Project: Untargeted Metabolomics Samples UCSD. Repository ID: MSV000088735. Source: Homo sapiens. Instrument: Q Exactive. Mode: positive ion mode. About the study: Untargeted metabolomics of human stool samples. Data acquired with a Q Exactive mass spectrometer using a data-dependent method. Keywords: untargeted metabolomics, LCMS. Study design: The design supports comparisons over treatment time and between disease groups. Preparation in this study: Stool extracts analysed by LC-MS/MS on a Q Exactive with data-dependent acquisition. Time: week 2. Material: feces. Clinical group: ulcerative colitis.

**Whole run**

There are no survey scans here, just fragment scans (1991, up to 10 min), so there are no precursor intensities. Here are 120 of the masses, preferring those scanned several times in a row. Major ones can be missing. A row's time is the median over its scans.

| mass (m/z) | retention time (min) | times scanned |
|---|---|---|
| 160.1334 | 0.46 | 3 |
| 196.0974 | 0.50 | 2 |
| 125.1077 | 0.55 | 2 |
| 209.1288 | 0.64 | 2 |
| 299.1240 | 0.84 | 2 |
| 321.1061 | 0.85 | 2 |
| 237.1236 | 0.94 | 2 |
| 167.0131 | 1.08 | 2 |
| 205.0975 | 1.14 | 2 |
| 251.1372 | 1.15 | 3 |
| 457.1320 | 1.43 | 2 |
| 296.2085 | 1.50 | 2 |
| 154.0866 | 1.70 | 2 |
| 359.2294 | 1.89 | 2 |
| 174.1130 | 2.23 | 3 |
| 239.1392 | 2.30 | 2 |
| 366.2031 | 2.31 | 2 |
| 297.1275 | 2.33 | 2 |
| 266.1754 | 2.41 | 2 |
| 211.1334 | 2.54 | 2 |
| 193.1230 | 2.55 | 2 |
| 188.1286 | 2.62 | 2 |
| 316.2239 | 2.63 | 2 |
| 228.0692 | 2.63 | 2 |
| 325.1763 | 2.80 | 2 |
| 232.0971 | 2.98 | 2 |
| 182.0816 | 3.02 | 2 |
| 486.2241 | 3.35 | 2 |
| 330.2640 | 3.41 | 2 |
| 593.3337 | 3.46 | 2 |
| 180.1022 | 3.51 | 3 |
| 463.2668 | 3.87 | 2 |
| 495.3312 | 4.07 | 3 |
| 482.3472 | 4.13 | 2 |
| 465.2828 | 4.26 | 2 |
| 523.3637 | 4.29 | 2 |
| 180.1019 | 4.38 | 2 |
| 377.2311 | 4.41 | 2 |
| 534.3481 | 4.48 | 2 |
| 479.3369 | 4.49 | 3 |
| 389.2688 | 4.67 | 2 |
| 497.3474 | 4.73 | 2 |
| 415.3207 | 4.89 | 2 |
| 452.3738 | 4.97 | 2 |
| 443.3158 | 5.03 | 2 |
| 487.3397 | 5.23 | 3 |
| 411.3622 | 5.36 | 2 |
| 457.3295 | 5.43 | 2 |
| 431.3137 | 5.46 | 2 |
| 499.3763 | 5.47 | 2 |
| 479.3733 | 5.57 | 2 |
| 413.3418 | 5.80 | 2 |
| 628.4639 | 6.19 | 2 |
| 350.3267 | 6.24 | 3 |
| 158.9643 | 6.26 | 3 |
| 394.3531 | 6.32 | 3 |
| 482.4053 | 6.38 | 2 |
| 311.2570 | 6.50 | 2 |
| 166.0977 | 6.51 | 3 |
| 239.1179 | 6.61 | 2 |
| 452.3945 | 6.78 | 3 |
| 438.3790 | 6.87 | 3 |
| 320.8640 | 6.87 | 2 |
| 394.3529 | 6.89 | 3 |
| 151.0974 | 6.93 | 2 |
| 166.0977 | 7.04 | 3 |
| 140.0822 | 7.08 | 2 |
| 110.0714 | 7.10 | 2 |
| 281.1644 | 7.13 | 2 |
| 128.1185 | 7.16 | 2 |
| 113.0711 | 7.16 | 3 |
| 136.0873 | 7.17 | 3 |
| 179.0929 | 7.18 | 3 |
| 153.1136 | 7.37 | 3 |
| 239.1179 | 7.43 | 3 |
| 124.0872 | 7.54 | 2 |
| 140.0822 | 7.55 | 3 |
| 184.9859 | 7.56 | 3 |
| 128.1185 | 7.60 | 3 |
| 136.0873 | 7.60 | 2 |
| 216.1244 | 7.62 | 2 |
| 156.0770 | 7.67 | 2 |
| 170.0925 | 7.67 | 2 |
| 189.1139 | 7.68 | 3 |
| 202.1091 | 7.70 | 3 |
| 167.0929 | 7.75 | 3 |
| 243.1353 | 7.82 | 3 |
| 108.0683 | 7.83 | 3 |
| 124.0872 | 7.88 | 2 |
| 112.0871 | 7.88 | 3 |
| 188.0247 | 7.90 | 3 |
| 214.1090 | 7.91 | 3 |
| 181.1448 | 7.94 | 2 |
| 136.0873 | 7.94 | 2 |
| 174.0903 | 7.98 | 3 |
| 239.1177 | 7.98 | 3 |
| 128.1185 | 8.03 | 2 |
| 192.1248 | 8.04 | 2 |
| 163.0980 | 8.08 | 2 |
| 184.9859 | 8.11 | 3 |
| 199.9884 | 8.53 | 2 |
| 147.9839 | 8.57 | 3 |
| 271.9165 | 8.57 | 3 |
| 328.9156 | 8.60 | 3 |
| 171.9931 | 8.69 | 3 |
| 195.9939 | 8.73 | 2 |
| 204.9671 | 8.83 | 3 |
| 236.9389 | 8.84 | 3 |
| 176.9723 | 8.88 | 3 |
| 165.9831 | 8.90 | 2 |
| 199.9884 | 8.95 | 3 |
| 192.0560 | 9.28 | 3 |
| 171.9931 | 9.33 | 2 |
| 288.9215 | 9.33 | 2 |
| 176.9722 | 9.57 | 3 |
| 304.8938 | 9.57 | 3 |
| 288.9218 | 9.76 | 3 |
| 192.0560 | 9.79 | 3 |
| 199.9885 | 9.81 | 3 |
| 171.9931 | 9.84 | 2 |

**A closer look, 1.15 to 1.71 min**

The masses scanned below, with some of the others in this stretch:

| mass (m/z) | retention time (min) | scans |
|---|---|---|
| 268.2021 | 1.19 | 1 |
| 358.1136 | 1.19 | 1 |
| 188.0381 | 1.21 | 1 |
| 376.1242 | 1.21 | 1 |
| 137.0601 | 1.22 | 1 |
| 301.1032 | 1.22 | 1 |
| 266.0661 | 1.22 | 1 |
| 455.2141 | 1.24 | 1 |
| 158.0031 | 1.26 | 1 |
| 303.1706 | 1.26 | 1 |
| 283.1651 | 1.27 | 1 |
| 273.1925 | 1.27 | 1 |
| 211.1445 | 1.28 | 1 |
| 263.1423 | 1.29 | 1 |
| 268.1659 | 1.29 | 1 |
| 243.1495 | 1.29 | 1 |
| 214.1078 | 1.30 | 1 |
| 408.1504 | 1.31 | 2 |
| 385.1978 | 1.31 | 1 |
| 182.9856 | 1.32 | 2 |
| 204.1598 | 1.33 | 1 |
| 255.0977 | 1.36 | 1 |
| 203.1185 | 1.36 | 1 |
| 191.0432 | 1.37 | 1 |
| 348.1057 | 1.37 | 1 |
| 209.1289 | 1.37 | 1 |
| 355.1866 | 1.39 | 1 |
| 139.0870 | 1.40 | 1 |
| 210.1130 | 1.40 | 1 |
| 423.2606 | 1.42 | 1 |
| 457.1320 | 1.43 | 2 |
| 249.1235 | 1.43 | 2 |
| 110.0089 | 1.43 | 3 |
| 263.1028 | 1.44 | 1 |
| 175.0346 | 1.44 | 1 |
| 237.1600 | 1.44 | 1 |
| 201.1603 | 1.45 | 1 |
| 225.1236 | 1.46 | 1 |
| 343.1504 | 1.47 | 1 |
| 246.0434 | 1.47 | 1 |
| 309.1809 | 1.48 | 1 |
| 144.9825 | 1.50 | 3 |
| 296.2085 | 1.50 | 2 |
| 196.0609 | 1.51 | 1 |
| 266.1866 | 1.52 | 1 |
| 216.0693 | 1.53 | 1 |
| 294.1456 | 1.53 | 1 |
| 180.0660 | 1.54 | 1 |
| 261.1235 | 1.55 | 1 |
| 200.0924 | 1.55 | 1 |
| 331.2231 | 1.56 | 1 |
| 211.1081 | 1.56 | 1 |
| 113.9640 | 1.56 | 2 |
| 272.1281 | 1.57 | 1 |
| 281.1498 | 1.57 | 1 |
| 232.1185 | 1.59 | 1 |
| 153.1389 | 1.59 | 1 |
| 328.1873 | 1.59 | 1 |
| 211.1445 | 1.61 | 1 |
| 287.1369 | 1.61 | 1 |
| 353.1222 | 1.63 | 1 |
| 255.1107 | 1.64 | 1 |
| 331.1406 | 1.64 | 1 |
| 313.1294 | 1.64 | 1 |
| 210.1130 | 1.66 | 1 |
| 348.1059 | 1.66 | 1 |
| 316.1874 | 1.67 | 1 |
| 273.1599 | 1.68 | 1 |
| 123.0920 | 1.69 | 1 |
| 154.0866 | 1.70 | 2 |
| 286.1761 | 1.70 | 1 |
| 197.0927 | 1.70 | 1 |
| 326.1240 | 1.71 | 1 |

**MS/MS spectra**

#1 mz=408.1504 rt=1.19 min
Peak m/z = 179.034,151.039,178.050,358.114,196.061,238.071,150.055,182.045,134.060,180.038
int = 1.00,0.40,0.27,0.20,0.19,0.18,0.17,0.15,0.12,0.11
C16H26NO11+; most likely C16H25NO11 as [M+H]+. No structure assigned.
Annotated peaks: 358.114: C15H20NO9+ | 196.061: C9H10NO4+ | 182.045: C8H8NO4+ | 179.034: C9H7O4+ | 178.050: C9H8NO3+ | 151.039: C8H7O3+ | 150.055: C8H8NO2+ | 134.060: C8H8NO+
Candidates for C16H25NO11 [M+H]+, with the chance of each: COC1(C(=O)O)CC(O)C(NC(C)=O)C(C(OC(C)=O)C(O)COC(C)=O)O1 (in silico) 0.07 | COC1(C(=O)O)CC(OC(C)=O)C(NC(C)=O)C(C(O)C(O)COC(C)=O)O1 0.03 | not listed 0.90

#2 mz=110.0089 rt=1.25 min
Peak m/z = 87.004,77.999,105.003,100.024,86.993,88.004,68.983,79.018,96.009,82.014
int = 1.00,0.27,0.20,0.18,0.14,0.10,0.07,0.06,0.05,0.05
Likely magnesium adduct ion: MgC3H4NO2+.

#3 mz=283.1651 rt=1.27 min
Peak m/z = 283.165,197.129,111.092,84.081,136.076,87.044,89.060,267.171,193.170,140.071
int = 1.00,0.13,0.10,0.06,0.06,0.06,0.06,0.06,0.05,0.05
Tentative composition C14H23N2O4+.
Annotated peaks: 283.165: C14H23N2O4+ precursor | 197.129: C10H17N2O2+ (loss of C4H6O2) | 193.170: C12H21N2+ (loss of C2H2O4) | 140.071: C7H10NO2+ | 136.076: C8H10NO+ | 111.092: C6H11N2+ | 87.044: C4H7O2+ | 84.081: C5H10N+

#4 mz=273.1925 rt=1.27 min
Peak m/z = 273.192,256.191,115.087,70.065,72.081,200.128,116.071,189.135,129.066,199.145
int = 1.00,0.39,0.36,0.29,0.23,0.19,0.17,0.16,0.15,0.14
C12H25N4O3+; most likely C12H24N4O3 as [M+H]+. No structure assigned.
Annotated peaks: 273.192: C12H25N4O3+ precursor | 200.128: C10H18NO3+ (loss of C2H7N3) | 199.145: C10H19N2O2+ (loss of C2H6N2O) | 189.135: C7H17N4O2+ (loss of C5H8O) | 129.066: C5H9N2O2+ | 116.071: C5H10NO2+ | 115.087: C5H11N2O+ | 72.081: C4H10N+ | 70.065: C4H8N+

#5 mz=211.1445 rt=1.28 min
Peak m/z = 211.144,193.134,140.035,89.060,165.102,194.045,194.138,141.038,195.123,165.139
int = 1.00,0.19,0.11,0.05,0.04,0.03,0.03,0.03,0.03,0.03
The ion is C11H19N2O2+. May be an in-source fragment.
Annotated peaks: 211.144: C11H19N2O2+ precursor | 193.134: C11H17N2O+ (loss of H2O) | 165.139: C10H17N2+ (loss of CH2O2) | 165.102: C9H13N2O+ (loss of C2H6O)

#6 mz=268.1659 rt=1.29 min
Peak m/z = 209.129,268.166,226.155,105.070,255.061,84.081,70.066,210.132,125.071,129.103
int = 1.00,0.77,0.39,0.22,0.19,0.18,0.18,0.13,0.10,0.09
Tentative composition C13H22N3O3+.
Annotated peaks: 268.166: C13H22N3O3+ precursor | 226.155: C11H20N3O2+ (loss of C2H2O) | 209.129: C11H17N2O2+ (loss of C2H5NO) | 129.103: C6H13N2O+ | 125.071: C6H9N2O+ | 105.070: C8H9+ | 84.081: C5H10N+ | 70.066: C4H8N+

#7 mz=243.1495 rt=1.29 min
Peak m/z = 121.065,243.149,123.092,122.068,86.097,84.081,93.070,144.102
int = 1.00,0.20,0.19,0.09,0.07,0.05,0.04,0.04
The ion is C15H19N2O+.
Annotated peaks: 243.149: C15H19N2O+ precursor | 123.092: C7H11N2+ | 121.065: C8H9O+ | 93.070: C7H9+ | 86.097: C5H12N+ | 84.081: C5H10N+

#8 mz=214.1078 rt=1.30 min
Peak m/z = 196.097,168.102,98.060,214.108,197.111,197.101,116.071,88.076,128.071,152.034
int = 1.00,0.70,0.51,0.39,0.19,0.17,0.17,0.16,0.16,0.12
C10H16NO4+; most likely C10H15NO4 as [M+H]+. No structure assigned.
Annotated peaks: 214.108: C10H16NO4+ precursor | 196.097: C10H14NO3+ (loss of H2O) | 168.102: C9H14NO2+ (loss of CH2O2) | 152.034: C7H6NO3+ | 128.071: C6H10NO2+ (loss of C4H6O2) | 116.071: C5H10NO2+ (loss of C5H6O2) | 98.060: C5H8NO+ | 88.076: C4H10NO+
Candidates for C10H15NO4 [M+H]+, with the chance of each: kainic acid, C=C(C)C1CNC(C(=O)O)C1CC(=O)O 0.17 | not listed 0.83

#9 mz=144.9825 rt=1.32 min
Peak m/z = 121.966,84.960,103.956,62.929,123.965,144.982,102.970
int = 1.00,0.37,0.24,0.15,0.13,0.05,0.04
Likely inorganic or metal-containing ion.

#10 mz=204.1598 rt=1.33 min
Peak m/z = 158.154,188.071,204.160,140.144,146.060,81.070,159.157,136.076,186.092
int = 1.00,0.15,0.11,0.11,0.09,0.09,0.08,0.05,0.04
C10H22NO3+; most likely C10H21NO3 as [M+H]+. No structure assigned.
Annotated peaks: 204.160: C10H22NO3+ precursor | 158.154: C9H20NO+ (loss of CH2O2) | 140.144: C9H18N+ (loss of CH2O2 + H2O) | 81.070: C6H9+
Candidates for C10H21NO3 [M+H]+, with the chance of each: NC(CCCCCCCCO)C(=O)O (in silico) 0.16 | 2-amino-3-hydroxydecanoic acid, CCCCCCCC(O)C(N)C(=O)O 0.05 | not listed 0.79

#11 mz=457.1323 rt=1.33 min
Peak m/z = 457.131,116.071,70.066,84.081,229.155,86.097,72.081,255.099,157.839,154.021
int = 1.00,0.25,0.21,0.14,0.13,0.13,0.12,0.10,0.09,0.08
Small ions: 116.071 C5H10NO2+, 86.097 C5H12N+, 84.081 C5H10N+, 72.081 C4H10N+, 70.066 C4H8N+. Often a marker: 86.097 (leucine or isoleucine immonium), 84.081 (lysine or pipecolate immonium), 70.066 (proline immonium); isomers are possible. No formula scored well. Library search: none.

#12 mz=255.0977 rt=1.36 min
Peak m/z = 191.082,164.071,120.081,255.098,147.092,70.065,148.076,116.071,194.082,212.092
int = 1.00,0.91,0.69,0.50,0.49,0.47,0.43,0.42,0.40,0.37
The ion is C11H15N2O5+.
Annotated peaks: 255.098: C11H15N2O5+ precursor | 212.092: C10H14NO4+ (loss of HNCO) | 194.082: C10H12NO3+ (loss of CH3NO2) | 191.082: C10H11N2O2+ (loss of CH2O2 + H2O) | 164.071: C9H10NO2+ (loss of C2H5NO3) | 148.076: C9H10NO+ | 147.092: C9H11N2+ | 120.081: C8H10N+ | 116.071: C5H10NO2+ | 70.065: C4H8N+

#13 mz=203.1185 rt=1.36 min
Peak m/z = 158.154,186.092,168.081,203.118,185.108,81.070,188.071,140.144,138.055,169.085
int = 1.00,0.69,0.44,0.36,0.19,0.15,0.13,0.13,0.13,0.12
Neutral losses: NH3 to 186.092, H2O to 185.108, H2O + NH3 to 168.081. Small ions: 140.144 C9H18N+, 81.070 C6H9+. No formula scored well. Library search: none.

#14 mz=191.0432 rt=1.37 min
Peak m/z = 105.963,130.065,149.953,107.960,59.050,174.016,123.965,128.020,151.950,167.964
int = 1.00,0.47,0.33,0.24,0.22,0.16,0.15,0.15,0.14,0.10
Neutral losses: NH3 to 174.016. Small ions: 59.050 C3H7O+. No formula scored well. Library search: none.

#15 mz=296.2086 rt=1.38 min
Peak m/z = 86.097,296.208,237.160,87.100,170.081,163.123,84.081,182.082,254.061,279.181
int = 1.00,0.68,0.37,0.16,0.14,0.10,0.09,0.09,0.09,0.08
Small ions: 163.123 C10H15N2+, 86.097 C5H12N+, 84.081 C5H10N+. Often a marker: 86.097 (leucine or isoleucine immonium); isomers are possible. Formula candidates: C14H26N5O2+ 0.12. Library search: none.

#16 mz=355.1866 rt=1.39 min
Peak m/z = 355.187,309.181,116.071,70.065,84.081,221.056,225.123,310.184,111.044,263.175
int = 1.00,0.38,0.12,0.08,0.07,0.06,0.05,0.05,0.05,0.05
C17H27N2O6+; most likely C17H26N2O6 as [M+H]+. No structure assigned. Class: Carboxylic acids and derivatives.
Annotated peaks: 355.187: C17H27N2O6+ precursor | 309.181: C16H25N2O4+ (loss of CH2O2) | 263.175: C15H23N2O2+ (loss of C2H4O4) | 225.123: C11H17N2O3+ | 116.071: C5H10NO2+ | 111.044: C6H7O2+ | 84.081: C5H10N+ | 70.065: C4H8N+

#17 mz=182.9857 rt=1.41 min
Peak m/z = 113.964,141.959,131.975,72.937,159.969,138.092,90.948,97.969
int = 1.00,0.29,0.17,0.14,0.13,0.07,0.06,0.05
Likely inorganic or metal-containing ion.

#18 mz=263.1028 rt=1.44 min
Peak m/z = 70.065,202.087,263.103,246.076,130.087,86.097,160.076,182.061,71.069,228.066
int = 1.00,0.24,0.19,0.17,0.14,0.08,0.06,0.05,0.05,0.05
Tentative composition C13H15N2O4+.
Annotated peaks: 263.103: C13H15N2O4+ precursor | 246.076: C13H12NO4+ (loss of NH3) | 228.066: C13H10NO3+ (loss of H2O + NH3) | 202.087: C12H12NO2+ (loss of CH3NO2) | 182.061: C12H8NO+ | 160.076: C10H10NO+ | 70.065: C4H8N+

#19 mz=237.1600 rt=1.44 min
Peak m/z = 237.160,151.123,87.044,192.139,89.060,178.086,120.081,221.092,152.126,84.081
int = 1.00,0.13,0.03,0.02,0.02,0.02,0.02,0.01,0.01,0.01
Tentative composition C13H21N2O2+.
Annotated peaks: 237.160: C13H21N2O2+ precursor | 192.139: C12H18NO+ (loss of CH3NO) | 178.086: C10H12NO2+ (loss of C3H9N) | 151.123: C9H15N2+ (loss of C4H6O2) | 120.081: C8H10N+ | 87.044: C4H7O2+ | 84.081: C5H10N+

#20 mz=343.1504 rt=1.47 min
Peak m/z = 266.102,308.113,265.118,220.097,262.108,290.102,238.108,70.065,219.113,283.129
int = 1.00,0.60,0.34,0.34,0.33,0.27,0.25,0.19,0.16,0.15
The ion is C15H23N2O7+.
Annotated peaks: 308.113: C15H18NO6+ (loss of H2O + NH3) | 290.102: C15H16NO5+ (loss of 2 H2O + NH3) | 283.129: C13H19N2O5+ (loss of C2H4O2) | 266.102: C13H16NO5+ (loss of C2H7NO2) | 265.118: C13H17N2O4+ (loss of C2H6O3) | 262.108: C14H16NO4+ | 238.108: C12H16NO4+ | 220.097: C12H14NO3+ | 219.113: C12H15N2O2+ | 70.065: C4H8N+

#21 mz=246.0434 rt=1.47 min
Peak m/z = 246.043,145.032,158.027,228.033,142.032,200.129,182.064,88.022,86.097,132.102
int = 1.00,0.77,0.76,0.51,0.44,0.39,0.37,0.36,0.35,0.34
C9H12NO5S+; most likely C9H11NO5S as [M+H]+. No structure assigned.
Annotated peaks: 246.043: C9H12NO5S+ precursor | 228.033: C9H10NO4S+ (loss of H2O) | 158.027: C6H8NO2S+ (loss of C3H4O3) | 145.032: C6H9O2S+ | 142.032: C6H8NOS+ | 88.022: C3H6NS+

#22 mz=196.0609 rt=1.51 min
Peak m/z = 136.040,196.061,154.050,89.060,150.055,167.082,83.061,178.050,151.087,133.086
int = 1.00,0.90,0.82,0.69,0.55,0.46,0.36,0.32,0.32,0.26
C9H10NO4+; most likely C9H9NO4 as [M+H]+. No structure assigned.
Annotated peaks: 196.061: C9H10NO4+ precursor | 178.050: C9H8NO3+ (loss of H2O) | 154.050: C7H8NO3+ (loss of C2H2O) | 150.055: C8H8NO2+ (loss of CH2O2) | 136.040: C7H6NO2+ (loss of C2H4O2)

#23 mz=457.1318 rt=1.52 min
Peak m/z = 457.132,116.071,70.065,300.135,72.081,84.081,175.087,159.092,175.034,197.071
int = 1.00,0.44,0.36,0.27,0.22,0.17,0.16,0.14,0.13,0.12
Small ions: 159.092 C10H11N2+, 116.071 C5H10NO2+, 84.081 C5H10N+, 72.081 C4H10N+, 70.065 C4H8N+. Often a marker: 159.092 (tryptophan immonium), 84.081 (lysine or pipecolate immonium), 70.065 (proline immonium); isomers are possible. Formula candidates: C16H21N6O10+ 0.29. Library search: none.

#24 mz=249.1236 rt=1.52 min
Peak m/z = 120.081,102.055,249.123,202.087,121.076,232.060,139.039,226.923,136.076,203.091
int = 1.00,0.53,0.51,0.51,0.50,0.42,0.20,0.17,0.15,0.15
C13H17N2O3+; most likely C13H16N2O3 as [M+H]+. No structure assigned.
Annotated peaks: 249.123: C13H17N2O3+ precursor | 202.087: C12H12NO2+ (loss of CH5NO) | 139.039: C7H7O3+ | 136.076: C8H10NO+ | 121.076: C7H9N2+ | 120.081: C8H10N+ | 102.055: C4H8NO2+

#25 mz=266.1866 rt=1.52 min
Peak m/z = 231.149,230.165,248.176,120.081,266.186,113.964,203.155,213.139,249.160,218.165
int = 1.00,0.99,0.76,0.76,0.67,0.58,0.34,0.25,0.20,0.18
Tentative composition C14H24N3O2+.
Annotated peaks: 266.186: C14H24N3O2+ precursor | 249.160: C14H21N2O2+ (loss of NH3) | 248.176: C14H22N3O+ (loss of H2O) | 231.149: C14H19N2O+ (loss of H2O + NH3) | 230.165: C14H20N3+ (loss of 2 H2O) | 218.165: C13H20N3+ (loss of CH4O2) | 213.139: C14H17N2+ (loss of 2 H2O + NH3) | 203.155: C13H19N2+ (loss of CH5NO2) | 120.081: C8H10N+

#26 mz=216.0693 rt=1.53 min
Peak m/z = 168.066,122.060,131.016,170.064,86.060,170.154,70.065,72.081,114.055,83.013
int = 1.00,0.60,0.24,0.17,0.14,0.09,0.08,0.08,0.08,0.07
The ion is C9H14NO3S+. Class: Carboxylic acids and derivatives.
Annotated peaks: 170.064: C8H12NOS+ (loss of CH2O2) | 168.066: C8H10NO3+ (loss of CH4S) | 131.016: C5H7O2S+ (loss of C4H7NO) | 122.060: C7H8NO+ (loss of C2H6O2S) | 114.055: C5H8NO2+ | 86.060: C4H8NO+ | 83.013: C4H3O2+ | 72.081: C4H10N+ | 70.065: C4H8N+

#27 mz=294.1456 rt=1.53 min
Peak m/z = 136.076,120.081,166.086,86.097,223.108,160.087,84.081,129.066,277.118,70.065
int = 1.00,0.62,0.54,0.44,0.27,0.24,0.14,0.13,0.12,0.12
[M+H]+ of C14H19N3O4; a weak lead is Ala-Gly-Phe, CC(N)C(=O)NCC(=O)NC(Cc1ccccc1)C(=O)O or something close to it.
Annotated peaks: 277.118: C14H17N2O4+ (loss of NH3) | 223.108: C11H15N2O3+ (loss of C3H5NO) | 166.086: C9H12NO2+ | 160.087: C9H10N3+ | 136.076: C8H10NO+ | 129.066: C5H9N2O2+ | 120.081: C8H10N+ | 86.097: C5H12N+ | 84.081: C5H10N+ | 70.065: C4H8N+
Candidates for C14H19N3O4 [M+H]+, with the chance of each: Ala-Gly-Phe, CC(N)C(=O)NCC(=O)NC(Cc1ccccc1)C(=O)O 0.36 | not listed 0.64

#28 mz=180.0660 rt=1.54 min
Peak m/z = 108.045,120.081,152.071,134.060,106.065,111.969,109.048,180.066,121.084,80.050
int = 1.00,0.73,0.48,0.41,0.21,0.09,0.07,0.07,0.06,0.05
The ion is C9H10NO3+.
Annotated peaks: 180.066: C9H10NO3+ precursor | 152.071: C8H10NO2+ (loss of CO) | 134.060: C8H8NO+ (loss of CH2O2) | 108.045: C6H6NO+ (loss of C3H4O2) | 106.065: C7H8N+ (loss of C2H2O3) | 80.050: C5H6N+
Candidates, with the chance of each: 2-[2-formyl-5-(hydroxymethyl)pyrrol-1-yl]propanoic acid, CC(C(=O)O)n1c(C=O)ccc1CO as [M+H-H2O]+ (in silico) 0.12 | CC1C(=O)OCc2ccc(C=O)n21 as [M+H]+ 0.08 | not listed 0.80

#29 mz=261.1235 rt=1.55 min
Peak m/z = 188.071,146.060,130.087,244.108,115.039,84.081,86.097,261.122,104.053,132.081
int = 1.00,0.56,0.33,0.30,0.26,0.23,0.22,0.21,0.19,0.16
[M+H]+ of C14H16N2O3; a weak lead is 3-(1H-indol-3-yl)-2-(2-oxopropylamino)propanoic acid, CC(=O)CNC(Cc1c[nH]c2ccccc12)C(=O)O or something close to it.
Annotated peaks: 261.122: C14H17N2O3+ precursor | 188.071: C11H10NO2+ (loss of C3H7NO) | 146.060: C9H8NO+ | 132.081: C9H10N+ | 130.087: C6H12NO2+ | 115.039: C5H7O3+ | 86.097: C5H12N+ | 84.081: C5H10N+
Candidates for C14H16N2O3 [M+H]+, with the chance of each: 3-(1H-indol-3-yl)-2-(2-oxopropylamino)propanoic acid, CC(=O)CNC(Cc1c[nH]c2ccccc12)C(=O)O 0.41 | 3-(1H-indol-3-yl)-2-(propanoylamino)propanoic acid, CCC(=O)NC(Cc1c[nH]c2ccccc12)C(=O)O (in silico) 0.09 | CC(C=O)NC(Cc1c[nH]c2ccccc12)C(=O)O 0.03 | not listed 0.47

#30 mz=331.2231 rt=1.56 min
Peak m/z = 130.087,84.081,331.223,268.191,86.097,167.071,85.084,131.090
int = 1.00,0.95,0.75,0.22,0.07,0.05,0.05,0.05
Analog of Lys-C8:0 (CCCCCCCC(=O)NC(CCCCN)C(=O)O); mass difference +58.0055, +C2H2O2. That gives C16H30N2O5 ([M+H]+). The scaffold is a hypothesis.
Annotated peaks: 331.223: C16H31N2O5+ precursor | 268.191: C15H26NO3+ (loss of CH5NO2) | 130.087: C6H12NO2+ | 86.097: C5H12N+ | 84.081: C5H10N+

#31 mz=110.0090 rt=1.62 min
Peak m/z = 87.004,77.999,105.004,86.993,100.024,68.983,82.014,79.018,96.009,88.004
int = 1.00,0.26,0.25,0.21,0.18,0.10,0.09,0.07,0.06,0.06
Likely magnesium adduct ion: MgC3H4NO2+.

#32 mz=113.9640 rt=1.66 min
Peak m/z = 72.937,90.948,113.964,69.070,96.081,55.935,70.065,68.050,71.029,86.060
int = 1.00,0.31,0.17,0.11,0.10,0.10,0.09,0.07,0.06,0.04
Likely iron adduct ion: FeC2H4NO+.

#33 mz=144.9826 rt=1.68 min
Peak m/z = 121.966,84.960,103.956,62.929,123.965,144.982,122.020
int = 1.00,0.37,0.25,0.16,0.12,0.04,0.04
Likely inorganic or metal-containing ion.

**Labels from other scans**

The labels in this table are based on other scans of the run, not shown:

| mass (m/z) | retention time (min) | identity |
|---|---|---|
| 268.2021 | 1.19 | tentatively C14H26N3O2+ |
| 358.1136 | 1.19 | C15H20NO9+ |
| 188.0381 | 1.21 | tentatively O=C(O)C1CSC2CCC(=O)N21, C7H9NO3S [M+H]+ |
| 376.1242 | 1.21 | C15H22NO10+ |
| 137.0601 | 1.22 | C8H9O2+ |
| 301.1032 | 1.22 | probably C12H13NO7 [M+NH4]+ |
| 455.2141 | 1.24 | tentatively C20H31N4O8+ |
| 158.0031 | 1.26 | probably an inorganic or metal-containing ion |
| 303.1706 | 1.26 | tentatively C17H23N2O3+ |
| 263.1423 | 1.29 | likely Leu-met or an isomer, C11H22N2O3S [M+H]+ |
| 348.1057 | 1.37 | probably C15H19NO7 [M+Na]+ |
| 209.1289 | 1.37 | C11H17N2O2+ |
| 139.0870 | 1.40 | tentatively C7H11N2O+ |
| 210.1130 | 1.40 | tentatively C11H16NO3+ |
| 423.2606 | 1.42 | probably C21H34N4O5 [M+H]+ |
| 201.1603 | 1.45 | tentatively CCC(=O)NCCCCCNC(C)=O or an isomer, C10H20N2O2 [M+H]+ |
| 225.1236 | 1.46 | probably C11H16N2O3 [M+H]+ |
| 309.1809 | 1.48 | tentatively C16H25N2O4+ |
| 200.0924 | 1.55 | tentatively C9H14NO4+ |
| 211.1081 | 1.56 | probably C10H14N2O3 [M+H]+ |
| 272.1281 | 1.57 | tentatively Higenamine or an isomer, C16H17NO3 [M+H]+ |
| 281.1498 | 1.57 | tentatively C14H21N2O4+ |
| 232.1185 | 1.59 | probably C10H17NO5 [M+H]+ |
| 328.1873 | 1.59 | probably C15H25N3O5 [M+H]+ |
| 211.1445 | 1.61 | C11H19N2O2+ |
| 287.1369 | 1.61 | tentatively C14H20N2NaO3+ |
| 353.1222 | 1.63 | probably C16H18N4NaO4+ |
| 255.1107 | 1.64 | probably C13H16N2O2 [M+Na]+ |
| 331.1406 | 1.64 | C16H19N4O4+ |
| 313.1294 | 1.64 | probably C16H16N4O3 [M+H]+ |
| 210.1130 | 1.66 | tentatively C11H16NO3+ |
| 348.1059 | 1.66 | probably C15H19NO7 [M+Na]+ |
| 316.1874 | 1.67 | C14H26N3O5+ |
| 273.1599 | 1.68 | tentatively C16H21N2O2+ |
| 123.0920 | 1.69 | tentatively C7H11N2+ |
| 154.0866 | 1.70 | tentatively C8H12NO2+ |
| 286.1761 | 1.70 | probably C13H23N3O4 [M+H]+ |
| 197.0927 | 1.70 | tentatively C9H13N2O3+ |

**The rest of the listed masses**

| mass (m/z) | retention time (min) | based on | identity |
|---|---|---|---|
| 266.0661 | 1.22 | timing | probably [M+H-H2O]+ of the molecule that gives 301.1032 (C12H13NO7) |
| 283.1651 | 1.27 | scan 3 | tentatively C14H23N2O4+ |
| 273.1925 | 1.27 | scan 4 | probably C12H24N4O3 [M+H]+ |
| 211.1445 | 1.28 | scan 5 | C11H19N2O2+ |
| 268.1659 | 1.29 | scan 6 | tentatively C13H22N3O3+ |
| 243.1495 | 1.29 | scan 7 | C15H19N2O+ |
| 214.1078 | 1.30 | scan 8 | probably C10H15NO4 [M+H]+ |
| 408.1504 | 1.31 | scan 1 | probably C16H25NO11 [M+H]+ |
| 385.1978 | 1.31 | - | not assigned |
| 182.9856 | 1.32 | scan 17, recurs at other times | probably an inorganic or metal-containing ion (perhaps background, or a peak's tail) |
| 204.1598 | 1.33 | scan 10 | probably C10H21NO3 [M+H]+ |
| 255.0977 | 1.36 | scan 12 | C11H15N2O5+ |
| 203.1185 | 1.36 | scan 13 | not assigned |
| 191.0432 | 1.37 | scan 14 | not assigned |
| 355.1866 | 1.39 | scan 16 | probably C17H26N2O6 [M+H]+ |
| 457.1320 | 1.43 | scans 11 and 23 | not assigned |
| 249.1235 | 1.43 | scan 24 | probably C13H16N2O3 [M+H]+ |
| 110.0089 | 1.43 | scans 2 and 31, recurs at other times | probably a magnesium adduct ion (perhaps background, or a peak's tail) |
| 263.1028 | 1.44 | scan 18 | tentatively C13H15N2O4+ |
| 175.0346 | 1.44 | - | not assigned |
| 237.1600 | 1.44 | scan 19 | tentatively C13H21N2O2+ |
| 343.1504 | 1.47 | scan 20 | C15H23N2O7+ |
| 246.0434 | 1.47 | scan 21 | probably C9H11NO5S [M+H]+ |
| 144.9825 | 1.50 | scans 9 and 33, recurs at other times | probably an inorganic or metal-containing ion (perhaps background, or a peak's tail) |
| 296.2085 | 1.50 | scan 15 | not assigned |
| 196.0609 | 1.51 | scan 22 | probably C9H9NO4 [M+H]+ |
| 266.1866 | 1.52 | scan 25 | tentatively C14H24N3O2+ |
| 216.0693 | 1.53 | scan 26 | C9H14NO3S+ |
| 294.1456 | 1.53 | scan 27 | tentatively Ala-Gly-Phe or an isomer, C14H19N3O4 [M+H]+ |
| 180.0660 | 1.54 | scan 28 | C9H10NO3+ |
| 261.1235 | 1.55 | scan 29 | tentatively 3-(1H-indol-3-yl)-2-(2-oxopropylamino)propanoic acid or an isomer, C14H16N2O3 [M+H]+ |
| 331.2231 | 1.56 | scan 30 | probably C16H30N2O5 [M+H]+ |
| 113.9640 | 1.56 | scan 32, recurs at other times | probably an iron adduct ion (perhaps background, or a peak's tail) |
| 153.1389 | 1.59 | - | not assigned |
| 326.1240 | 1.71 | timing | probably [M+H]+ of the molecule that gives 348.1059 (C15H19NO7) |

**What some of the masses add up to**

- At 1.22 min, 2 masses probably come from one molecule, C12H13NO7: 301.1032 [M+NH4]+ and 266.0661 [M+H-H2O]+.
- At 1.66 min, 2 masses probably come from one molecule, C15H19NO7: 348.1059 [M+Na]+ and 326.1240 [M+H]+.